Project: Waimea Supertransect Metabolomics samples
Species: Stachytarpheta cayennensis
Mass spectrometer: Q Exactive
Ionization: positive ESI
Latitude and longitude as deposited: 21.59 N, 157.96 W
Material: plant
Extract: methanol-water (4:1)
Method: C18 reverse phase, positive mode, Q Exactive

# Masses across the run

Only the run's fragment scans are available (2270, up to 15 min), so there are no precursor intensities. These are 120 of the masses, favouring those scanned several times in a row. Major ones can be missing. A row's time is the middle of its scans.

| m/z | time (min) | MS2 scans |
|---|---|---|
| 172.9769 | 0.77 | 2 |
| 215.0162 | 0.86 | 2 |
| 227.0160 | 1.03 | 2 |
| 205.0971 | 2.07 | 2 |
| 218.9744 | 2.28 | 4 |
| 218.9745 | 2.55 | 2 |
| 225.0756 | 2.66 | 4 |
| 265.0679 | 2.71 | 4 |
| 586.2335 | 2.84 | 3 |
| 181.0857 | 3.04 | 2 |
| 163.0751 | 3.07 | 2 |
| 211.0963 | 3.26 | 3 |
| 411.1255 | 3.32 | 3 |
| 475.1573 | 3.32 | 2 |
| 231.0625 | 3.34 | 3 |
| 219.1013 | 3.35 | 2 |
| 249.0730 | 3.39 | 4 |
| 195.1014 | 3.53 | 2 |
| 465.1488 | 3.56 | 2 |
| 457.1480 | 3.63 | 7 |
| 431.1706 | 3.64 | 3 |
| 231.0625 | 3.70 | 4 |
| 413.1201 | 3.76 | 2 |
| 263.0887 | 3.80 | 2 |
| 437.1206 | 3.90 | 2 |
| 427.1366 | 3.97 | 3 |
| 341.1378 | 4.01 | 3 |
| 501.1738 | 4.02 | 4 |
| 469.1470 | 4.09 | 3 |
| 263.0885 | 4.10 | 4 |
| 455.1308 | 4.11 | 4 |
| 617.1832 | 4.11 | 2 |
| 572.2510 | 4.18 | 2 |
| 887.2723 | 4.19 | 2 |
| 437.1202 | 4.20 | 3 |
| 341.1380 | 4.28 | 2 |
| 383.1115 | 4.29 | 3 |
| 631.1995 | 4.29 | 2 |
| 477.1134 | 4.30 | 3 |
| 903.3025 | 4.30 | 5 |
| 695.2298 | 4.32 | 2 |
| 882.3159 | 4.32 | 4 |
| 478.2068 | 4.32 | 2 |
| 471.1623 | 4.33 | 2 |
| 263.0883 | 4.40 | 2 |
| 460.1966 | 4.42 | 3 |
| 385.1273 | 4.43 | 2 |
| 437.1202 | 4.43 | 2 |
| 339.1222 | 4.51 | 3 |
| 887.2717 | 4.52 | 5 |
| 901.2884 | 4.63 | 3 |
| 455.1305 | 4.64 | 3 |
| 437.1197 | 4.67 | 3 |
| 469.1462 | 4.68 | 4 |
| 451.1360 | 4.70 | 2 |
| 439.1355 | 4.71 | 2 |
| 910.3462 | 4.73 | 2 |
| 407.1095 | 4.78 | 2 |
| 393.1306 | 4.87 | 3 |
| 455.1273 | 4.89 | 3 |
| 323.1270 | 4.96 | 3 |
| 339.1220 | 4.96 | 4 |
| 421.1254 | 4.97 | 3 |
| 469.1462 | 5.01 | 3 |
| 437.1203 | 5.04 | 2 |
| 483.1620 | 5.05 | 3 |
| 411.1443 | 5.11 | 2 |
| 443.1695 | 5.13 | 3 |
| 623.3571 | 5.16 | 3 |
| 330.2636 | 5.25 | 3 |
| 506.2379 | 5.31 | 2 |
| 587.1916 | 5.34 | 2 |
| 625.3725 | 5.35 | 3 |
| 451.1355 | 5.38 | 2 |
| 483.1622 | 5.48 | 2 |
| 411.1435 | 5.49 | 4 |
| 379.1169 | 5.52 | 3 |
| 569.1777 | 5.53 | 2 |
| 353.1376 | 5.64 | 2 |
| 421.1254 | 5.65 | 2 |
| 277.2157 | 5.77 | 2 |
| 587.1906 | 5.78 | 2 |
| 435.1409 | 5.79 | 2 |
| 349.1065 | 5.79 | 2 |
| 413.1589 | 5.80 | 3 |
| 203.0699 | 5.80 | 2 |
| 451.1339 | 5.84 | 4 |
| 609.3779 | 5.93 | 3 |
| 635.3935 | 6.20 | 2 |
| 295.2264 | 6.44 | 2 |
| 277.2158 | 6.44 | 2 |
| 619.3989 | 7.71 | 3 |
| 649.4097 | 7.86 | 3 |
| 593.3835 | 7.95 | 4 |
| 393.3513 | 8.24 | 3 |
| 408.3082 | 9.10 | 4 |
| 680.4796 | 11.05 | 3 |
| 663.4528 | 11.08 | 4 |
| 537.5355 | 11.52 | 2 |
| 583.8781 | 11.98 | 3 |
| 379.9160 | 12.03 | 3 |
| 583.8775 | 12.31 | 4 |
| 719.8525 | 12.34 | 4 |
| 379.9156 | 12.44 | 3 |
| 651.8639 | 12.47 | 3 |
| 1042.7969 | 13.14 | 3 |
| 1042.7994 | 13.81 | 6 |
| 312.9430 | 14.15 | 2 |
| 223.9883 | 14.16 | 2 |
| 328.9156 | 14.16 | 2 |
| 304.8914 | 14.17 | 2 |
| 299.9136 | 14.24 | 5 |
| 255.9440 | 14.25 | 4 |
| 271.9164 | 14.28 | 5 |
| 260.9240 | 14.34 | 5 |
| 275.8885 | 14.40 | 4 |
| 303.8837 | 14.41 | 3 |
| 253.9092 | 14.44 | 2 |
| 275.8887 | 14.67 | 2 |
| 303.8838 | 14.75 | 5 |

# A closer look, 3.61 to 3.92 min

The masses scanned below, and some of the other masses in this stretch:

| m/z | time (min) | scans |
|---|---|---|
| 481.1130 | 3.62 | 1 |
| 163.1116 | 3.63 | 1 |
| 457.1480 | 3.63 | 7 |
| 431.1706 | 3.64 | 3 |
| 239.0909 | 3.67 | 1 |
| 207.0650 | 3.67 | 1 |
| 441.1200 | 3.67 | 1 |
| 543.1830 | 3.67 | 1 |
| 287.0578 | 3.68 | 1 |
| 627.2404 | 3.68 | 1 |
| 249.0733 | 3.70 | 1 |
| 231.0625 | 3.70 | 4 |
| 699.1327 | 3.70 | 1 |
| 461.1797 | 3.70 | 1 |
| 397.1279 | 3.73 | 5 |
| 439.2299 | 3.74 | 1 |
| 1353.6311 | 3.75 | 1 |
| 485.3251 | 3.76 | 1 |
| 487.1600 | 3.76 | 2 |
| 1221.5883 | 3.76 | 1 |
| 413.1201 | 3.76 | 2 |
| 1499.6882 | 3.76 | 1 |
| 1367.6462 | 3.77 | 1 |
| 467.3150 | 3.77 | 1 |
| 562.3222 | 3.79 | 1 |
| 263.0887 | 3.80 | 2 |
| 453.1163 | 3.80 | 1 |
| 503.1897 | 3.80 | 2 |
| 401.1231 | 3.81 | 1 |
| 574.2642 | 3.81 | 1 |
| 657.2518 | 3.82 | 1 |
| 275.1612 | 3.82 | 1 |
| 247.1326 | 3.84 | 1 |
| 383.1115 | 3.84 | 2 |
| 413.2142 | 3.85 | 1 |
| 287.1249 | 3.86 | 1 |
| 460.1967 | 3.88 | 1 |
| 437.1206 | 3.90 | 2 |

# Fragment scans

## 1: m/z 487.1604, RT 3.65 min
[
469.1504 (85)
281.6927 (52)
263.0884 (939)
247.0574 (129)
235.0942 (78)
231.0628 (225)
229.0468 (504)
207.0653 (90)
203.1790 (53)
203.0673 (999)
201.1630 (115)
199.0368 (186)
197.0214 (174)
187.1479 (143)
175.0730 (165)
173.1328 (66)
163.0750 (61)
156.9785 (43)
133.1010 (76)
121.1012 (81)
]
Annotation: By mass alone: 173.1328 C13H17+, 133.1010 C10H13+, 121.1012 C9H13+.

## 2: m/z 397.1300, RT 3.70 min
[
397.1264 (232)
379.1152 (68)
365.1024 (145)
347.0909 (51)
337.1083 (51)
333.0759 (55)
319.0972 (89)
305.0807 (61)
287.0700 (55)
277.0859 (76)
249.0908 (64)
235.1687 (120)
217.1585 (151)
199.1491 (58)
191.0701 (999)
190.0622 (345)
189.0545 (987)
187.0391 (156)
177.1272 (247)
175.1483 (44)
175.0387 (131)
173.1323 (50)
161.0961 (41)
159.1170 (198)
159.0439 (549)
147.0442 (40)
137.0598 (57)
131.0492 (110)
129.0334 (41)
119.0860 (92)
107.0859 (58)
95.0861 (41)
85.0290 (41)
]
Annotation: By mass alone: 159.1170 C12H15+, 119.0860 C9H11+, 107.0859 C8H11+. Formula candidates: C22H22ClN2O3+, score 0.11.

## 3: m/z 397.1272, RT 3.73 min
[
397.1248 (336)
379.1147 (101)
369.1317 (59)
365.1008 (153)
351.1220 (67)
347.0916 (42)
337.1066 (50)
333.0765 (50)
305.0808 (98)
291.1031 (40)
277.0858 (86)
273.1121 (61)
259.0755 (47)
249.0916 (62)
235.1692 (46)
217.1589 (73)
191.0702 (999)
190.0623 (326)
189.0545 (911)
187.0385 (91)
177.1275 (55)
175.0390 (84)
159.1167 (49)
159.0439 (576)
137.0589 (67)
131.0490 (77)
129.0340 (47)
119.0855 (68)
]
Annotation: Ion formula C22H21O7+; adduct and structure open. Confidence 0.97.
Annotated peaks: 397.1248 C22H21O7+ (precursor); 351.1220 C21H19O5+ loss of CH2O2; 347.0916 C21H15O5+; 337.1066 C20H17O5+ loss of C2H4O2; 333.0765 C20H13O5+; 305.0808 C19H13O4+ loss of C3H8O3; 277.0858 C18H13O3+ loss of C4H8O4; 273.1121 C16H17O4+ loss of C6H4O3; 259.0755 C18H11O2+ loss of C4H10O5; 249.0916 C17H13O2+ loss of C5H8O5; 191.0702 C11H11O3+; 190.0623 C11H10O3+•; 189.0545 C11H9O3+; 187.0385 C11H7O3+; 175.0390 C10H7O3+; 159.1167 C12H15+; 159.0439 C10H7O2+; 131.0490 C9H7O+; 129.0340 C9H5O+; 119.0855 C9H11+
Chance of each structure for C22H20O7 [M+H]+: Preussomerin YT2, COC1CCC23Oc4cccc5c4C(Oc4ccc(O)c1c42)(O3)C(OC)CC5=O (13%); COC(=O)C1=COC2OC3C(=Cc4ccc(C)c(OC)c4)C(=O)OC34C=CC1C24 (3%); not listed (84%)

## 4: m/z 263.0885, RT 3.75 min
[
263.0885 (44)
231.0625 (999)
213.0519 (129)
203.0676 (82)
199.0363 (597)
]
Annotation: Tentative composition C12H16NaO5+. May be an in-source fragment. Confidence 0.86.
Annotated peaks: 263.0885 C12H16NaO5+ (precursor); 231.0625 C11H12NaO4+ loss of CH4O; 203.0676 C10H12NaO3+ loss of C2H4O2

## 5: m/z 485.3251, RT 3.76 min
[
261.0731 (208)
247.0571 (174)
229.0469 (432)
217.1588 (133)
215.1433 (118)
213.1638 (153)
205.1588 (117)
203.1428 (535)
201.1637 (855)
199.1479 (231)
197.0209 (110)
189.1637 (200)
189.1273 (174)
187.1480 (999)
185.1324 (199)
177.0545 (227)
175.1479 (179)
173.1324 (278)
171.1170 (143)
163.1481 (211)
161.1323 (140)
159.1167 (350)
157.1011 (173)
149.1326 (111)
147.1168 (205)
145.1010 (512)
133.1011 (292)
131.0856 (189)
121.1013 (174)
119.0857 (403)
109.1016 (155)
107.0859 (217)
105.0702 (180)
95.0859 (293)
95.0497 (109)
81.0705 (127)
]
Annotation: Level 3: related to the [M+H]+ ion of ilexgeninA, CC1CCC2(C(=O)O)CCC3(C)C(=CCC4C5(C)CCC(O)C(C)(C(=O)O)C5CCC43C)C2C1(C)O, with -H2O (-18.0106 Da). That gives C30H45O5+. The link is tentative.
Annotated peaks: 213.1638 C16H21+; 203.1428 C14H19O+; 201.1637 C15H21+; 199.1479 C15H19+; 189.1637 C14H21+; 187.1480 C14H19+; 185.1324 C14H17+; 175.1479 C13H19+; 173.1324 C13H17+; 171.1170 C13H15+; 163.1481 C12H19+; 161.1323 C12H17+; 159.1167 C12H15+; 157.1011 C12H13+; 149.1326 C11H17+; 147.1168 C11H15+; 145.1010 C11H13+; 133.1011 C10H13+; 131.0856 C10H11+; 121.1013 C9H13+; 119.0857 C9H11+; 109.1016 C8H13+; 107.0859 C8H11+; 105.0702 C8H9+; 95.0859 C7H11+; 81.0705 C6H9+

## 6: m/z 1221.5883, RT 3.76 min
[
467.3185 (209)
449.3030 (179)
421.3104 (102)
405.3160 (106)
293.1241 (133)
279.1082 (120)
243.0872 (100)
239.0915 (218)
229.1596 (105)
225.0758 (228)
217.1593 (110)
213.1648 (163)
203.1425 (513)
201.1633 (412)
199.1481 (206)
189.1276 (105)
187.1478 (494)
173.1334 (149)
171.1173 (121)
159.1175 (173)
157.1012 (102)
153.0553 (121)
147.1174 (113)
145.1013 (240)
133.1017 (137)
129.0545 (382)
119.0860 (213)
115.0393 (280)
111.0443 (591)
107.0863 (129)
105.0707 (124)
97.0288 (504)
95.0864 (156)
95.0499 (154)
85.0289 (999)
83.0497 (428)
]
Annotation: Ion formula C58H93O27+; adduct and structure open. Confidence 0.99.
Annotated peaks: 421.3104 C29H41O2+; 405.3160 C29H41O+; 293.1241 C12H21O8+; 279.1082 C11H19O8+; 243.0872 C11H15O6+; 239.0915 C12H15O5+; 229.1596 C16H21O+; 225.0758 C11H13O5+; 217.1593 C15H21O+; 213.1648 C16H21+; 203.1425 C14H19O+; 201.1633 C15H21+; 199.1481 C15H19+; 189.1276 C13H17O+; 187.1478 C14H19+; 173.1334 C13H17+; 171.1173 C13H15+; 159.1175 C12H15+; 157.1012 C12H13+; 153.0553 C8H9O3+; 147.1174 C11H15+; 145.1013 C11H13+; 133.1017 C10H13+; 129.0545 C6H9O3+; 119.0860 C9H11+; 115.0393 C5H7O3+; 111.0443 C6H7O2+; 107.0863 C8H11+; 105.0707 C8H9+; 97.0288 C5H5O2+; 95.0864 C7H11+; 95.0499 C6H7O+; 85.0289 C4H5O2+; 83.0497 C5H7O+

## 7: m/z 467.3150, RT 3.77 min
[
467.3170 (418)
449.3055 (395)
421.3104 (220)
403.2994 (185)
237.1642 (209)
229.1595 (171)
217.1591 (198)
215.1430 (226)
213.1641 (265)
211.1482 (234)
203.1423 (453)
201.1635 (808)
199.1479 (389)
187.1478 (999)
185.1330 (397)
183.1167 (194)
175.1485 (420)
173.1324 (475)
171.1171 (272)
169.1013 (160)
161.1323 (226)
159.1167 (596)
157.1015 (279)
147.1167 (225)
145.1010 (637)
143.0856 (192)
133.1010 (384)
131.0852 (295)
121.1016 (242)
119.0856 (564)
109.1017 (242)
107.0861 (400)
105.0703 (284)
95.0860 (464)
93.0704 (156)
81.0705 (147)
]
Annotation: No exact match. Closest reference: Asiatic Acid, CC1CCC2(C(=O)O)CCC3(C)C(=CCC4C5(C)CC(O)C(O)C(C)(CO)C5CCC43C)C2C1C ([M+H-H2O]+ 471.3469), shifted by -4.0313 (-H4). That gives C30H43O4+. The formula is firmer than the structure.
Annotated peaks: 467.3170 C30H43O4+ (precursor); 449.3055 C30H41O3+ loss of H2O; 421.3104 C29H41O2+ loss of CH2O2; 403.2994 C29H39O+ loss of CH2O2 + H2O; 215.1430 C15H19O+; 213.1641 C16H21+; 211.1482 C16H19+; 201.1635 C15H21+; 199.1479 C15H19+; 187.1478 C14H19+; 185.1330 C14H17+; 183.1167 C14H15+; 175.1485 C13H19+; 173.1324 C13H17+; 171.1171 C13H15+; 169.1013 C13H13+; 161.1323 C12H17+; 159.1167 C12H15+; 157.1015 C12H13+; 147.1167 C11H15+; 145.1010 C11H13+; 143.0856 C11H11+; 133.1010 C10H13+; 131.0852 C10H11+; 121.1016 C9H13+; 119.0856 C9H11+; 109.1017 C8H13+; 107.0861 C8H11+; 105.0703 C8H9+; 95.0860 C7H11+; 93.0704 C7H9+; 81.0705 C6H9+

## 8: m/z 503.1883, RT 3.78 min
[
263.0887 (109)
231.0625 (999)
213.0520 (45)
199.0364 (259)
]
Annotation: Tentative composition C24H32NaO10+. Confidence 0.80.
Annotated peaks: 263.0887 C12H16NaO5+; 231.0625 C11H12NaO4+; 213.0520 C11H10NaO3+; 199.0364 C10H8NaO3+

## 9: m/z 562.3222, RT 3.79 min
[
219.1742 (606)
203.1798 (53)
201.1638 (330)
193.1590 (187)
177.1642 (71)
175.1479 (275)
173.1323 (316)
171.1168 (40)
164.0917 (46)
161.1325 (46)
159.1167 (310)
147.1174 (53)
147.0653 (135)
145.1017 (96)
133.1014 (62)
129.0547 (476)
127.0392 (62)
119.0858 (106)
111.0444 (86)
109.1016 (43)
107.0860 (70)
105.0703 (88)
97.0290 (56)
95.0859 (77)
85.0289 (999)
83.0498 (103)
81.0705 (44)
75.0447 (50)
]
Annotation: Ion C27H48NO11+, likely [M+NH4]+ of C27H44O11; structure open. Confidence 0.99.
Annotated peaks: 219.1742 C15H23O+; 203.1798 C15H23+; 201.1638 C15H21+; 193.1590 C13H21O+; 177.1642 C13H21+; 175.1479 C13H19+; 173.1323 C13H17+; 171.1168 C13H15+; 164.0917 C6H14NO4+; 161.1325 C12H17+; 159.1167 C12H15+; 147.1174 C11H15+; 147.0653 C6H11O4+; 145.1017 C11H13+; 133.1014 C10H13+; 129.0547 C6H9O3+; 127.0392 C6H7O3+; 119.0858 C9H11+; 111.0444 C6H7O2+; 109.1016 C8H13+; 107.0860 C8H11+; 105.0703 C8H9+; 97.0290 C5H5O2+; 95.0859 C7H11+; 85.0289 C4H5O2+; 83.0498 C5H7O+; 81.0705 C6H9+; 75.0447 C3H7O2+

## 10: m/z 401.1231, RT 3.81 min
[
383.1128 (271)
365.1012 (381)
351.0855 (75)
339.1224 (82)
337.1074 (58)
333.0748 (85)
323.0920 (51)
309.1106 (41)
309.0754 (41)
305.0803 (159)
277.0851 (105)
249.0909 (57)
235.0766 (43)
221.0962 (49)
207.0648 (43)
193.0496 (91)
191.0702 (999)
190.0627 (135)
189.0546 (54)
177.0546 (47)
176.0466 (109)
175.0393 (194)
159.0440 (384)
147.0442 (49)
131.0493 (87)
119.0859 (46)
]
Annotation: Ion formula C21H21O8+; adduct and structure open. Confidence 0.99.
Annotated peaks: 383.1128 C21H19O7+ loss of H2O; 365.1012 C21H17O6+ loss of 2 H2O; 339.1224 C20H19O5+ loss of CH2O3; 337.1074 C20H17O5+ loss of CH2O2 + H2O; 323.0920 C19H15O5+ loss of C2H6O3; 309.0754 C18H13O5+ loss of C3H8O3; 305.0803 C19H13O4+; 249.0909 C17H13O2+ loss of C4H8O6; 235.0766 C16H11O2+ loss of C5H10O6; 221.0962 C16H13O+ loss of C5H8O7; 207.0648 C11H11O4+ loss of C10H10O4; 193.0496 C10H9O4+; 191.0702 C11H11O3+; 190.0627 C11H10O3+•; 189.0546 C11H9O3+; 177.0546 C10H9O3+; 176.0466 C10H8O3+•; 175.0393 C10H7O3+; 159.0440 C10H7O2+; 147.0442 C9H7O2+; 131.0493 C9H7O+; 119.0859 C9H11+

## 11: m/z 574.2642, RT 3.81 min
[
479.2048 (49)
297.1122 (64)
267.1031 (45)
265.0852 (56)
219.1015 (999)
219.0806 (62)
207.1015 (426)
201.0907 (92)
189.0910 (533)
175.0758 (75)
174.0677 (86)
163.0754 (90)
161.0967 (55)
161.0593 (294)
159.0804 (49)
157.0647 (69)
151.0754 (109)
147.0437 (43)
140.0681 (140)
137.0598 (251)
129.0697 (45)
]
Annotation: Ion C30H40NO10+, likely [M+NH4]+ of C30H36O10; structure open. Confidence 0.94.
Annotated peaks: 297.1122 C18H17O4+; 219.1015 C13H15O3+; 219.0806 C16H11O+; 207.1015 C12H15O3+; 201.0907 C13H13O2+; 189.0910 C12H13O2+; 175.0758 C11H11O2+; 163.0754 C10H11O2+; 161.0967 C11H13O+; 161.0593 C10H9O2+; 159.0804 C11H11O+; 157.0647 C11H9O+; 151.0754 C9H11O2+; 147.0437 C9H7O2+; 137.0598 C8H9O2+; 129.0697 C10H9+
Chance of each structure for C30H36O10 [M+NH4]+: COc1cc(C(O)C(CO)Oc2ccc(C3Oc4c(OC)cc(CCCO)cc4C3CO)cc2OC)ccc1O (19%); not listed (81%)

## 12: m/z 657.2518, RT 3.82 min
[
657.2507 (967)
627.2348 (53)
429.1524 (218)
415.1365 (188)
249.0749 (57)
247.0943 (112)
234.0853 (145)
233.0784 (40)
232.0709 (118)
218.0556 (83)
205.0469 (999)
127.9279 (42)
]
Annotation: Ion C32H42NaO13+, likely [M+Na]+ of C32H42O13; structure open. Confidence 0.86.
Annotated peaks: 657.2507 C32H42NaO13+ (precursor); 429.1524 C21H26NaO8+; 415.1365 C20H24NaO8+; 247.0943 C12H16NaO4+; 233.0784 C11H14NaO4+; 232.0709 C11H13NaO4+•; 205.0469 C9H10NaO4+
Chance of each structure for C32H42O13 [M+Na]+: COc1cc(C(O)C(CO)Oc2c(OC)cc(C(O)C(CO)Oc3c(OC)cc(CCCO)cc3OC)cc2OC)ccc1O (in silico) (13%); not listed (87%)

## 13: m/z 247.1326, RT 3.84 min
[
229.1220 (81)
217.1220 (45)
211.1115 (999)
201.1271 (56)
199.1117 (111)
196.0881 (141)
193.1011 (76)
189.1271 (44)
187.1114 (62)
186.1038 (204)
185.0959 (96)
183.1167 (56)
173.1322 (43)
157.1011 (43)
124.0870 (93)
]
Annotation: Ion formula C15H19O3+; adduct and structure open. Confidence 1.00.
Annotated peaks: 229.1220 C15H17O2+ loss of H2O; 217.1220 C14H17O2+ loss of CH2O; 211.1115 C15H15O+ loss of 2 H2O; 201.1271 C14H17O+ loss of CH2O2; 199.1117 C14H15O+ loss of CH4O2; 196.0881 C14H12O+•; 193.1011 C15H13+ loss of 3 H2O; 189.1271 C13H17O+ loss of C2H2O2; 187.1114 C13H15O+ loss of C2H4O2; 186.1038 C13H14O+•; 185.0959 C13H13O+ loss of C2H6O2; 183.1167 C14H15+ loss of CH2O2 + H2O; 173.1322 C13H17+ loss of C2H2O3; 157.1011 C12H13+ loss of C3H6O3

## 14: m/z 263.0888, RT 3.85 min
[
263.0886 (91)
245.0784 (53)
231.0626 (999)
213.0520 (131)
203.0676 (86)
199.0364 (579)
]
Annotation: Ion C12H16NaO5+, likely [M+Na]+ of C12H16O5; structure open. A better scan would help confirm this. Confidence 0.92.
Annotated peaks: 263.0886 C12H16NaO5+ (precursor); 245.0784 C12H14NaO4+ loss of H2O; 231.0626 C11H12NaO4+ loss of CH4O; 203.0676 C10H12NaO3+ loss of C2H4O2

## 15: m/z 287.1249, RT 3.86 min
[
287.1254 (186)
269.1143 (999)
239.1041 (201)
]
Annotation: Ion C15H20NaO4+, likely [M+Na]+ of C15H20O4; structure open. Confidence 0.96.
Annotated peaks: 287.1254 C15H20NaO4+ (precursor); 269.1143 C15H18NaO3+ loss of H2O; 239.1041 C14H16NaO2+ loss of CH4O2

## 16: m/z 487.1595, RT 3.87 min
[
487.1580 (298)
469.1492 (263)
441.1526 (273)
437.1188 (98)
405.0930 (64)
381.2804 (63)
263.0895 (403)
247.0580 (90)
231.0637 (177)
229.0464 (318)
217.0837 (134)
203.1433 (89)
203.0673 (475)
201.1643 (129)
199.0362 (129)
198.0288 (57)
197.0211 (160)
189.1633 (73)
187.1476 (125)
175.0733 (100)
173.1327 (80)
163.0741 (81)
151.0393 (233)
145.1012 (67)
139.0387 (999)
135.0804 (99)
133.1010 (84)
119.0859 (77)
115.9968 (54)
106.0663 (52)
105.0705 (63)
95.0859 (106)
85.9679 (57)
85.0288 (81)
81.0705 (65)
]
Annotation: Ion C19H20FN10O5+; neutral C19H19FN10O5, RDBE 15; structure open.
Annotated peaks: 487.1580 C19H20FN10O5+ (precursor); 469.1492 C19H18FN10O4+ loss of H2O; 441.1526 C18H19N9O5+•; 229.0464 C9H5N6O2+; 151.0393 C8H7O3+; 145.1012 C11H13+; 139.0387 C7H7O3+; 135.0804 C9H11O+; 133.1010 C10H13+; 106.0663 C4H9FNO+; 95.0859 C7H11+; 85.0288 C4H5O2+; 81.0705 C6H9+

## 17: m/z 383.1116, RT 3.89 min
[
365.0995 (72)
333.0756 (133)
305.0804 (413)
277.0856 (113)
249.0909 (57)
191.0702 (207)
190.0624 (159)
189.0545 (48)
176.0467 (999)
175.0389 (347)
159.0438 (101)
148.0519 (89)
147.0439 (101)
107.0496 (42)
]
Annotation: Ion C21H19O7+, likely [M+H]+ of C21H18O7; structure open. Confidence 0.74.
Annotated peaks: 333.0756 C20H13O5+; 305.0804 C19H13O4+ loss of C2H6O3; 277.0856 C18H13O3+ loss of C3H6O4; 249.0909 C17H13O2+ loss of C4H6O5; 191.0702 C11H11O3+ loss of C10H8O4; 190.0624 C11H10O3+•; 189.0545 C11H9O3+ loss of C10H10O4; 176.0467 C10H8O3+•; 175.0389 C10H7O3+; 159.0438 C10H7O2+; 147.0439 C9H7O2+; 107.0496 C7H7O+

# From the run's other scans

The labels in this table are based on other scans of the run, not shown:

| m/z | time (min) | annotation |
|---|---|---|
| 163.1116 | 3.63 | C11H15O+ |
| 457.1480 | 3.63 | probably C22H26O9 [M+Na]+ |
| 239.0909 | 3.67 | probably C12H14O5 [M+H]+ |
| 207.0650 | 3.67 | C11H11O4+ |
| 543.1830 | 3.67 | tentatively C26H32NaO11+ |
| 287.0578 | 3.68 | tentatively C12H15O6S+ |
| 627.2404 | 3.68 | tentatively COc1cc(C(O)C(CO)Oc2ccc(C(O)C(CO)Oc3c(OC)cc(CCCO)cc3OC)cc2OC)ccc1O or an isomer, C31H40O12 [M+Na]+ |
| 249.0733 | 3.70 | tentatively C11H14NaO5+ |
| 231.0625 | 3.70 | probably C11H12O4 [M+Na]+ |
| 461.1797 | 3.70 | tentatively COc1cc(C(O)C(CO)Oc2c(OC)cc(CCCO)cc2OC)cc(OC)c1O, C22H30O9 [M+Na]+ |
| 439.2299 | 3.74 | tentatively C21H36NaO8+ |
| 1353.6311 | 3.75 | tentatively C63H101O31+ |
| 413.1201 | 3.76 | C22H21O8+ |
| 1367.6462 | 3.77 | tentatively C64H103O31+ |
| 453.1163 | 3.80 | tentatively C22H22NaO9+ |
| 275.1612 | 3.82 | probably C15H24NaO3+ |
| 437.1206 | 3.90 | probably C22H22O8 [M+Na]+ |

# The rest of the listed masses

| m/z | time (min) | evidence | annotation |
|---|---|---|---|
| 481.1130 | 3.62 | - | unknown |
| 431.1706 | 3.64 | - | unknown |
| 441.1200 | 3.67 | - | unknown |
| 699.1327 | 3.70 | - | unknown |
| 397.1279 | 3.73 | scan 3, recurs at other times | C22H21O7+ (perhaps background, or a peak's tail) |
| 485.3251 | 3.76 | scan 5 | C30H45O5+ |
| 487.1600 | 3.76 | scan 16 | C19H20FN10O5+ |
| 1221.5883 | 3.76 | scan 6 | C58H93O27+ |
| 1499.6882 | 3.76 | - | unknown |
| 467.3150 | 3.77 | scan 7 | C30H43O4+ |
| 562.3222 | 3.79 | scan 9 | probably C27H44O11 [M+NH4]+ |
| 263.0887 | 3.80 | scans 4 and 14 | probably C12H16O5 [M+Na]+ |
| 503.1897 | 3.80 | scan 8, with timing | probably [2M+Na]+ of the molecule that gives 263.0887 (C12H16O5) |
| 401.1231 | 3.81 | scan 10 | C21H21O8+ |
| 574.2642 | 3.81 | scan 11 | probably C30H36O10 [M+NH4]+ |
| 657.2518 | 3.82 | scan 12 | probably C32H42O13 [M+Na]+ |
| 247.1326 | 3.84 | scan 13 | C15H19O3+ |
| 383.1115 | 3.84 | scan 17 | probably C21H18O7 [M+H]+ |
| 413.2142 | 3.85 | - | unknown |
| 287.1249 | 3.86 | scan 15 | probably C15H20O4 [M+Na]+ |
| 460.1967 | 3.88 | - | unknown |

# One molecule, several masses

- At 3.80 min, 2 masses probably come from one molecule, C12H16O5: 263.0887 [M+Na]+ and 503.1897 [2M+Na]+.